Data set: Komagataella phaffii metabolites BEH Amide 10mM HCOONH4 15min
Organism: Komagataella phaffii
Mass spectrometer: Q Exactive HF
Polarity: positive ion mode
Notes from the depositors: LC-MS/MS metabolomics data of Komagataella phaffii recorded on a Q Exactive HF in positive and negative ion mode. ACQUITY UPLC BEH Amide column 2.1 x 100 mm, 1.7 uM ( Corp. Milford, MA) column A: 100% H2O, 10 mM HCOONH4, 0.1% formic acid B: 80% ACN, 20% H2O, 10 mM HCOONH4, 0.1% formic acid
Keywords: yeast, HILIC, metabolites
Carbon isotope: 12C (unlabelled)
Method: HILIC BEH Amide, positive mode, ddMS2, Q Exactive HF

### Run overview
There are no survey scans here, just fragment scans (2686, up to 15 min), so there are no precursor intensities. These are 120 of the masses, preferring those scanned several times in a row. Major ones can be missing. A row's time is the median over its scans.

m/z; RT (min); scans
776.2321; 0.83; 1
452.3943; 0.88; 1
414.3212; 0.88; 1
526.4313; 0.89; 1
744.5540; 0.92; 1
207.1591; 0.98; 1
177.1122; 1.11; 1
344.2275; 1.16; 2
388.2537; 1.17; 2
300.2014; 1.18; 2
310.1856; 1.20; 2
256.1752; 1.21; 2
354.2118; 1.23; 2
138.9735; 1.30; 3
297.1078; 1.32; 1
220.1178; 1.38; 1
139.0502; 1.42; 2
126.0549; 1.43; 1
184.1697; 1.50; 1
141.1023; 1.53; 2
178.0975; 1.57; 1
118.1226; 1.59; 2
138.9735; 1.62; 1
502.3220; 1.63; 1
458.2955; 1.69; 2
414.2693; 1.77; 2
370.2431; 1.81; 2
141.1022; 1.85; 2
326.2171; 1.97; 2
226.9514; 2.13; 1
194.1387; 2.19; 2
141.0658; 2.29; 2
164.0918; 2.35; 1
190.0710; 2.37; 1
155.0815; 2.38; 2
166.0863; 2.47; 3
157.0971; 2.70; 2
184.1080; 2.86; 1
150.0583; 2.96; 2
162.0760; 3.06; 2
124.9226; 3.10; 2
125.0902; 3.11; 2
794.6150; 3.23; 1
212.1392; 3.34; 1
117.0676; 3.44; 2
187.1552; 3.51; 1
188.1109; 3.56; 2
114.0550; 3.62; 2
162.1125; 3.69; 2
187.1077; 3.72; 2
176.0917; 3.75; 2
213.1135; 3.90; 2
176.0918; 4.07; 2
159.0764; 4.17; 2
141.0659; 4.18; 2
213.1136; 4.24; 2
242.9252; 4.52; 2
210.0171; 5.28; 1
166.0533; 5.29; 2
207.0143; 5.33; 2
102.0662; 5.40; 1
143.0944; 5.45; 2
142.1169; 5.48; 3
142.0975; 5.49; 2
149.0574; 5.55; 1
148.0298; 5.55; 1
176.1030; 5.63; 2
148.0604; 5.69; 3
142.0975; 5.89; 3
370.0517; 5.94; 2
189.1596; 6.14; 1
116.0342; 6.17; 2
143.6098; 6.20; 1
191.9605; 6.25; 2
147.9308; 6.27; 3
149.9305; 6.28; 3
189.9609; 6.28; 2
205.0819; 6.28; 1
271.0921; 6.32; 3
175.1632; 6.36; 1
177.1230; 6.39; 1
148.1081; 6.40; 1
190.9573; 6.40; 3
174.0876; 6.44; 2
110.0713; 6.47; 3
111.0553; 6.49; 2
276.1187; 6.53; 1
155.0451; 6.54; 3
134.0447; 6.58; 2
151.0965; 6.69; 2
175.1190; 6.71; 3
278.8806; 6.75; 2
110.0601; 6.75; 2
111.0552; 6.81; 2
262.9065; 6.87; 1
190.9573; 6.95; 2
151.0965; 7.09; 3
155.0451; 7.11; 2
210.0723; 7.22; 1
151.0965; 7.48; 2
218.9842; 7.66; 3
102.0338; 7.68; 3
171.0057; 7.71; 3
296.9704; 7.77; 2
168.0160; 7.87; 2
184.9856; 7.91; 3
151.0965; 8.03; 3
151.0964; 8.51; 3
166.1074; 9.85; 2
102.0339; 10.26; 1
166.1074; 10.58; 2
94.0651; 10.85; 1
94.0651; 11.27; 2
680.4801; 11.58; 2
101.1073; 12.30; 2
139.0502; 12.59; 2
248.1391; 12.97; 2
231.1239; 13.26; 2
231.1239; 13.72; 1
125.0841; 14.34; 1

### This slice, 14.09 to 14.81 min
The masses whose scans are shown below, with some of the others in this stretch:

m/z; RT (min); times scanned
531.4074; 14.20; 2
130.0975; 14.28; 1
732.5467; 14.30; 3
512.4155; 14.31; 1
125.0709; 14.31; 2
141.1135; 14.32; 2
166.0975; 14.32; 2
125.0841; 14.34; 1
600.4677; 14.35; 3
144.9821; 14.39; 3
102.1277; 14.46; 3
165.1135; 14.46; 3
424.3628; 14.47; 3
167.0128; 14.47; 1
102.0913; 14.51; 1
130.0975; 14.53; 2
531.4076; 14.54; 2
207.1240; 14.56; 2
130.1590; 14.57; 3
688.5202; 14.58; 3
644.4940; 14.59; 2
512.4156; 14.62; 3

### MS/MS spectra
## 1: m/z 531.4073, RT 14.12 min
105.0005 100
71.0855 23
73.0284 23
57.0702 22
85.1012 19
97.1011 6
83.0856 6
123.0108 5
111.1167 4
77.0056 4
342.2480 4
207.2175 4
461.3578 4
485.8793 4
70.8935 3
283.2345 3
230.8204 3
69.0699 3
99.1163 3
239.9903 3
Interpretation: Likely CCCCCCCCCCCCOC(=O)CCSCCC(=O)OCCCCCCC(O)CCCCC or a close isomer (C30H58O5S, [M+H]+). Likely class: Carboxylic acids and derivatives.
Peak assignments: m/z 57.0702 C4H9+; m/z 71.0855 C5H11+; m/z 73.0284 C3H5O2+; m/z 77.0056 C2H5OS+; m/z 83.0856 C6H11+; m/z 85.1012 C6H13+; m/z 97.1011 C7H13+; m/z 105.0005 C3H5O2S+; m/z 111.1167 C8H15+; m/z 123.0108 C3H7O3S+

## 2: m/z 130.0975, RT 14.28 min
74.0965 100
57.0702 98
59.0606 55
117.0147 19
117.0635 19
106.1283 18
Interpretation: Ion formula C5H12N3O+; adduct and structure open.
Peak assignments: m/z 57.0702 C4H9+ (CH3N3O lost); m/z 59.0606 C2H7N2+ (C3H5NO lost); m/z 74.0965 C4H12N+ (CN2O lost)

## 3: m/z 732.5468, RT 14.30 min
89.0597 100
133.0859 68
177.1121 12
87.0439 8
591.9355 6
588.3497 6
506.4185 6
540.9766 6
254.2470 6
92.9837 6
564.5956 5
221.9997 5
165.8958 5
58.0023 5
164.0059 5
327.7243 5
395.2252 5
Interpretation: Tentatively CCCCCCCCCCCCOCCOCCOCCOCCOCCOCCOCCOCCOCCOCCOCCOCCO or a related isomer (C36H74O13, [M+NH4]+). Likely class: Organooxygen compounds.
Structure candidates for C36H74O13 [M+NH4]+, most likely first: CCCCCCCCCCCCOCCOCCOCCOCCOCCOCCOCCOCCOCCOCCOCCOCCO: 0.34; CCCCCCCCCCCCC(O)COCCOCCOCCOCCOCCOCCOCCOCCOCCOCCOCCO: 0.03; none of these: 0.63
Peak assignments: m/z 87.0439 C4H7O2+; m/z 89.0597 C4H9O2+; m/z 133.0859 C6H13O3+; m/z 177.1121 C8H17O4+; m/z 254.2470 C16H32NO+

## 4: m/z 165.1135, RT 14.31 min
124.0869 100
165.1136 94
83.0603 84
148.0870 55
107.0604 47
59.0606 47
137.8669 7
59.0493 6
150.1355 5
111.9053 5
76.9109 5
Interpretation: Ion formula C8H13N4+; adduct and structure open.
Peak assignments: m/z 59.0606 C2H7N2+; m/z 83.0603 C4H7N2+ (C4H6N2 lost); m/z 107.0604 C6H7N2+ (C2H6N2 lost); m/z 124.0869 C6H10N3+ (C2H3N lost); m/z 148.0870 C8H10N3+ (NH3 lost); m/z 165.1136 precursor

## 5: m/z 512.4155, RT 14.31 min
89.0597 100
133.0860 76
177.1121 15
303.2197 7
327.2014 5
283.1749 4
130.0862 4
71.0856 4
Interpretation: C26H58NO8+; most likely C26H54O8 as [M+NH4]+. No structure assigned. Likely class: Organooxygen compounds.
Peak assignments: m/z 89.0597 C4H9O2+; m/z 133.0860 C6H13O3+; m/z 177.1121 C8H17O4+; m/z 283.1749 C12H27O7+; m/z 327.2014 C14H31O8+

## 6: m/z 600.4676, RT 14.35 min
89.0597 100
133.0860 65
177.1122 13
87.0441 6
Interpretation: [M+NH4]+ of C30H62O10: Polidocanol, CCCCCCCCCCCCOCCOCCOCCOCCOCCOCCOCCOCCOCCO, or an isomer much like it. Likely class: Organooxygen compounds.
Structure candidates for C30H62O10 [M+NH4]+, most likely first: Polidocanol, CCCCCCCCCCCCOCCOCCOCCOCCOCCOCCOCCOCCOCCO: 0.44; none of these: 0.56
Peak assignments: m/z 87.0441 C4H7O2+; m/z 89.0597 C4H9O2+; m/z 133.0860 C6H13O3+; m/z 177.1122 C8H17O4+

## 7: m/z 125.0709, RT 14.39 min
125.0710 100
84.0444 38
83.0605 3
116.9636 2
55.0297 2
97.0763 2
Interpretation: Ion formula C6H9N2O+; adduct and structure open.
Peak assignments: m/z 55.0297 C2H3N2+ (C4H6O lost); m/z 83.0605 C4H7N2+ (C2H2O lost); m/z 84.0444 C4H6NO+ (C2H3N lost); m/z 125.0710 precursor

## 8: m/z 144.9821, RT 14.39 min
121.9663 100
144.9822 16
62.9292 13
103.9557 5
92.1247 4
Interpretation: Likely inorganic or metal-containing ion.

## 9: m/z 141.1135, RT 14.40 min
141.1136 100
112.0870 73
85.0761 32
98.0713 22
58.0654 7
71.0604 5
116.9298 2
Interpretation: Methenamine, C6H12N4, [M+H]+, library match (level 2). SMILES C1N2CN3CN1CN(C2)C3. Class: Organoheterocyclic compounds / Triazinanes.
Peak assignments: m/z 58.0654 C3H8N+ (C3H5N3 lost); m/z 71.0604 C3H7N2+ (C3H6N2 lost); m/z 85.0761 C4H9N2+ (C2H4N2 lost); m/z 98.0713 C4H8N3+ (C2H5N lost); m/z 112.0870 C5H10N3+ (CH3N lost); m/z 141.1136 precursor

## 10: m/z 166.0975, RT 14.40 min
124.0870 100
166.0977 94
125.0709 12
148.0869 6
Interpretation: C8H12N3O+; most likely C8H11N3O as [M+H]+. No structure assigned. Likely class: Organonitrogen compounds.
Structure candidates for C8H11N3O [M+H]+, most likely first: N-(4,6-dimethylpyrimidin-2-yl)acetamide, CC(=O)Nc1nc(C)cc(C)n1: 0.05; N-(2,5-dimethylpyrimidin-4-yl)acetamide, CC(=O)Nc1nc(C)ncc1C (in silico): 0.05; none of these: 0.90
Peak assignments: m/z 124.0870 C6H10N3+ (C2H2O lost); m/z 125.0709 C6H9N2O+ (C2H3N lost); m/z 148.0869 C8H10N3+ (H2O lost); m/z 166.0977 precursor

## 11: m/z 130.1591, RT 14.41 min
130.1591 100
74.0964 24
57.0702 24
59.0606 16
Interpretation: Ion formula C8H20N+; adduct and structure open. Likely class: Organonitrogen compounds.
Peak assignments: m/z 57.0702 C4H9+ (C4H11N lost); m/z 74.0964 C4H12N+ (C4H8 lost); m/z 130.1591 precursor

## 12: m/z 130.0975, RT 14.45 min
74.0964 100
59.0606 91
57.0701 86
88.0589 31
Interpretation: Ion formula C5H12N3O+; adduct and structure open.
Peak assignments: m/z 57.0701 C4H9+ (CH3N3O lost); m/z 59.0606 C2H7N2+ (C3H5NO lost); m/z 74.0964 C4H12N+ (CN2O lost)

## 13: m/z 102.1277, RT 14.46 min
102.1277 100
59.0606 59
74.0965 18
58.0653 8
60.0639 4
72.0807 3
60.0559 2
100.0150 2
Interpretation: C6H16N+; most likely C6H15N as [M+H]+. No structure assigned.

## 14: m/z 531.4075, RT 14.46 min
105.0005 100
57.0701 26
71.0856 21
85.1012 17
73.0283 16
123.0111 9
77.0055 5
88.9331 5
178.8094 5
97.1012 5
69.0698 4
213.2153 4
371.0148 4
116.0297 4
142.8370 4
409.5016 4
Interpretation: Likely CCCCCCCCCCCCOC(=O)CCSCCC(=O)OCCCCCCC(O)CCCCC or a close isomer (C30H58O5S, [M+H]+). Likely class: Carboxylic acids and derivatives.
Peak assignments: m/z 57.0701 C4H9+; m/z 69.0698 C5H9+; m/z 71.0856 C5H11+; m/z 73.0283 C3H5O2+; m/z 77.0055 C2H5OS+; m/z 85.1012 C6H13+; m/z 97.1012 C7H13+; m/z 105.0005 C3H5O2S+; m/z 123.0111 C3H7O3S+

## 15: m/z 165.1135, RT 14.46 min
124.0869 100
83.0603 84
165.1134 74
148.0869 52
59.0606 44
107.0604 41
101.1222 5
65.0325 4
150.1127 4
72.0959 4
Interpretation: Ion formula C8H13N4+; adduct and structure open.
Peak assignments: m/z 59.0606 C2H7N2+; m/z 83.0603 C4H7N2+ (C4H6N2 lost); m/z 107.0604 C6H7N2+ (C2H6N2 lost); m/z 124.0869 C6H10N3+ (C2H3N lost); m/z 148.0869 C8H10N3+ (NH3 lost); m/z 165.1134 precursor

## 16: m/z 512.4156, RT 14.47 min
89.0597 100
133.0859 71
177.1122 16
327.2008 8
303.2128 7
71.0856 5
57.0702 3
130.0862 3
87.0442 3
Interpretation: C26H58NO8+; most likely C26H54O8 as [M+NH4]+. No structure assigned. Likely class: Organooxygen compounds.
Peak assignments: m/z 71.0856 C5H11+; m/z 89.0597 C4H9O2+; m/z 133.0859 C6H13O3+; m/z 177.1122 C8H17O4+; m/z 327.2008 C14H31O8+

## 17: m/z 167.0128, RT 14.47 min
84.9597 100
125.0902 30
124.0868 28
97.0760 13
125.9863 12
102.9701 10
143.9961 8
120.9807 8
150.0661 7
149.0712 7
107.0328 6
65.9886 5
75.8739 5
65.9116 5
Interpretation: Likely calcium adduct ion: CaC5H7N2O2+.

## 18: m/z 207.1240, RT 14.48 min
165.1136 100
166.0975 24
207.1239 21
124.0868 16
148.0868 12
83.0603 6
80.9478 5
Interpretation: C10H15N4O+; most likely C10H14N4O as [M+H]+. No structure assigned.
Peak assignments: m/z 83.0603 C4H7N2+; m/z 124.0868 C6H10N3+ (C4H5NO lost); m/z 148.0868 C8H10N3+ (C2H5NO lost); m/z 165.1136 C8H13N4+ (C2H2O lost); m/z 166.0975 C8H12N3O+ (C2H3N lost); m/z 207.1239 precursor

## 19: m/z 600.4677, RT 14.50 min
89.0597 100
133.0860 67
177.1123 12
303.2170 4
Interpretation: [M+NH4]+ of C30H62O10: Polidocanol, CCCCCCCCCCCCOCCOCCOCCOCCOCCOCCOCCOCCOCCO, or an isomer much like it. Likely class: Organooxygen compounds.
Structure candidates for C30H62O10 [M+NH4]+, most likely first: Polidocanol, CCCCCCCCCCCCOCCOCCOCCOCCOCCOCCOCCOCCOCCO: 0.44; none of these: 0.56
Peak assignments: m/z 89.0597 C4H9O2+; m/z 133.0860 C6H13O3+; m/z 177.1123 C8H17O4+; m/z 303.2170 C16H31O5+

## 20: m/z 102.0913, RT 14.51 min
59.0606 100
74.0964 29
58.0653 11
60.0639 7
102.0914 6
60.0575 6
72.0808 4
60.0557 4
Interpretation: Ion formula C5H12NO+; adduct and structure open.

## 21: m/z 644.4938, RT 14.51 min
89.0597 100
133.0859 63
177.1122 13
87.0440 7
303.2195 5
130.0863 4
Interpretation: C32H70NO11+; most likely C32H66O11 as [M+NH4]+. No structure assigned. Likely class: Organooxygen compounds.
Structure candidates for C32H66O11 [M+NH4]+, most likely first: CCCCCCCCCCCCOCCOCCOCCOCCOCCOCCOCCOCCOCCOCCO: 0.20; CC(C)CC(C)CC(CC(C)C)OCCOCCOCCOCCOCCOCCOCCOCCOCCOCCO: 0.06; CCCCCCCCCCC(C)OCCOCCOCCOCCOCCOCCOCCOCCOCCOCCO (in silico): 0.04; none of these: 0.70
Peak assignments: m/z 87.0440 C4H7O2+; m/z 89.0597 C4H9O2+; m/z 133.0859 C6H13O3+; m/z 177.1122 C8H17O4+

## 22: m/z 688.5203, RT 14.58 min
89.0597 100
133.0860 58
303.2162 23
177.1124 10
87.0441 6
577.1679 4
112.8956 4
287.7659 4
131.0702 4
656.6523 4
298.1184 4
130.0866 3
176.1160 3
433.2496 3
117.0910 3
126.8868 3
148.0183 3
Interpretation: C34H74NO12+; most likely C34H70O12 as [M+NH4]+. No structure assigned. Likely class: Organooxygen compounds.
Structure candidates for C34H70O12 [M+NH4]+, most likely first: CCCCCCCCCCCCOCCOCCOCCOCCOCCOCCOCCOCCOCCOCCOCCO: 0.18; CCCCCCCCCCC(C)OCCOCCOCCOCCOCCOCCOCCOCCOCCOCCOCCO (in silico): 0.04; none of these: 0.78
Peak assignments: m/z 87.0441 C4H7O2+; m/z 89.0597 C4H9O2+; m/z 133.0860 C6H13O3+; m/z 177.1124 C8H17O4+; m/z 303.2162 C16H31O5+

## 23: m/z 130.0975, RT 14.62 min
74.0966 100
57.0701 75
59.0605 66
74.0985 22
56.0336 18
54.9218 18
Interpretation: Ion formula C5H12N3O+; adduct and structure open.
Peak assignments: m/z 57.0701 C4H9+ (CH3N3O lost); m/z 59.0605 C2H7N2+ (C3H5NO lost); m/z 74.0966 C4H12N+ (CN2O lost)

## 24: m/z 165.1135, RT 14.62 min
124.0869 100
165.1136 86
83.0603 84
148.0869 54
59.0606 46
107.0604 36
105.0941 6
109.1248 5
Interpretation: Ion formula C8H13N4+; adduct and structure open.
Peak assignments: m/z 59.0606 C2H7N2+; m/z 83.0603 C4H7N2+ (C4H6N2 lost); m/z 107.0604 C6H7N2+ (C2H6N2 lost); m/z 124.0869 C6H10N3+ (C2H3N lost); m/z 148.0869 C8H10N3+ (NH3 lost); m/z 165.1136 precursor

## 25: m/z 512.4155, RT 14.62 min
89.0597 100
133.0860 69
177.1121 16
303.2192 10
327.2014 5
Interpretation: C26H58NO8+; most likely C26H54O8 as [M+NH4]+. No structure assigned. Likely class: Organooxygen compounds.
Peak assignments: m/z 89.0597 C4H9O2+; m/z 133.0860 C6H13O3+; m/z 177.1121 C8H17O4+; m/z 327.2014 C14H31O8+

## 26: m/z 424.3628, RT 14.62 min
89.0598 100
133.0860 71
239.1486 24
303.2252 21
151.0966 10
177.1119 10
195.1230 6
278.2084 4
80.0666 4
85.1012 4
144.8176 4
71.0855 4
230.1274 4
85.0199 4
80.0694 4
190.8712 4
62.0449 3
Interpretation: Likely Laureth-5, CCCCCCCCCCCCOCCOCCOCCOCCOCCO or a close isomer (C22H46O6, [M+NH4]+). Likely class: Organooxygen compounds.
Structure candidates for C22H46O6 [M+NH4]+, most likely first: Laureth-5, CCCCCCCCCCCCOCCOCCOCCOCCOCCO: 0.34; CCCCCCCCCCC(C)OCCOCCOCCOCCOCCO: 0.06; none of these: 0.60
Peak assignments: m/z 71.0855 C5H11+; m/z 85.1012 C6H13+; m/z 151.0966 C6H15O4+; m/z 195.1230 C8H19O5+; m/z 239.1486 C10H23O6+

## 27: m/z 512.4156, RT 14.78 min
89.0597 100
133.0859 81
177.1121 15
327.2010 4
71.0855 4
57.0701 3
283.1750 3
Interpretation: C26H58NO8+; most likely C26H54O8 as [M+NH4]+. No structure assigned. Likely class: Organooxygen compounds.
Structure candidates for C26H54O8 [M+NH4]+, most likely first: Dodecylheptaglycol, CCCCCCCCCCCCOCCOCCOCCOCCOCCOCCOCCO: 0.17; CCCCCCCCCCC(C)OCCOCCOCCOCCOCCOCCOCCO (in silico): 0.04; none of these: 0.79
Peak assignments: m/z 71.0855 C5H11+; m/z 89.0597 C4H9O2+; m/z 133.0859 C6H13O3+; m/z 177.1121 C8H17O4+; m/z 327.2010 C14H31O8+

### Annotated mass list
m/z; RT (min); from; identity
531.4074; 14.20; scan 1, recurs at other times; likely CCCCCCCCCCCCOC(=O)CCSCCC(=O)OCCCCCCC(O)CCCCC or an isomer, C30H58O5S [M+H]+, usually a lab contaminant (perhaps background, or a peak's tail)
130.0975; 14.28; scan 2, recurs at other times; C5H12N3O+ (perhaps background, or a peak's tail)
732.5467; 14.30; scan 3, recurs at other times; tentatively CCCCCCCCCCCCOCCOCCOCCOCCOCCOCCOCCOCCOCCOCCOCCOCCO or an isomer, C36H74O13 [M+NH4]+, usually a lab contaminant (perhaps background, or a peak's tail)
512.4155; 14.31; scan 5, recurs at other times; probably C26H54O8 [M+NH4]+ (perhaps background, or a peak's tail)
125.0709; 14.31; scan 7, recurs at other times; C6H9N2O+ (perhaps background, or a peak's tail)
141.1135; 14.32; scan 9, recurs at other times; putatively Methenamine, C6H12N4 [M+H]+, usually a lab contaminant (perhaps background, or a peak's tail)
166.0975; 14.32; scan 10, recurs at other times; probably C8H11N3O [M+H]+ (perhaps background, or a peak's tail)
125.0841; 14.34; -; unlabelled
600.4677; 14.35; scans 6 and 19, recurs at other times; Polidocanol or an isomer, C30H62O10 [M+NH4]+, usually a lab contaminant (perhaps background, or a peak's tail)
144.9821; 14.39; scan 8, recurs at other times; probably an inorganic or metal-containing ion (perhaps background, or a peak's tail)
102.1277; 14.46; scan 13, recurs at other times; probably C6H15N [M+H]+ (perhaps background, or a peak's tail)
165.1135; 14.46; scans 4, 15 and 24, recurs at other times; C8H13N4+ (perhaps background, or a peak's tail)
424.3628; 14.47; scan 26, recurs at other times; likely Laureth-5 or an isomer, C22H46O6 [M+NH4]+, usually a lab contaminant (perhaps background, or a peak's tail)
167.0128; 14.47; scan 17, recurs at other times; probably a calcium adduct ion (perhaps background, or a peak's tail)
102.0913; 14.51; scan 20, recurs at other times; probably C5H12NO+ (perhaps background, or a peak's tail)
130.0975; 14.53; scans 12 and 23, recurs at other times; C5H12N3O+ (perhaps background, or a peak's tail)
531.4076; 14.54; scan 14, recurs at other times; likely CCCCCCCCCCCCOC(=O)CCSCCC(=O)OCCCCCCC(O)CCCCC or an isomer, C30H58O5S [M+H]+, usually a lab contaminant (perhaps background, or a peak's tail)
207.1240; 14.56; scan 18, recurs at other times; probably C10H14N4O [M+H]+ (perhaps background, or a peak's tail)
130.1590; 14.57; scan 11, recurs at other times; C8H20N+ (perhaps background, or a peak's tail)
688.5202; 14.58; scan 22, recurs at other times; probably C34H70O12 [M+NH4]+ (perhaps background, or a peak's tail)
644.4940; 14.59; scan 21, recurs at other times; probably C32H66O11 [M+NH4]+ (perhaps background, or a peak's tail)
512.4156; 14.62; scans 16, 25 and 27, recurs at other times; probably C26H54O8 [M+NH4]+ (perhaps background, or a peak's tail)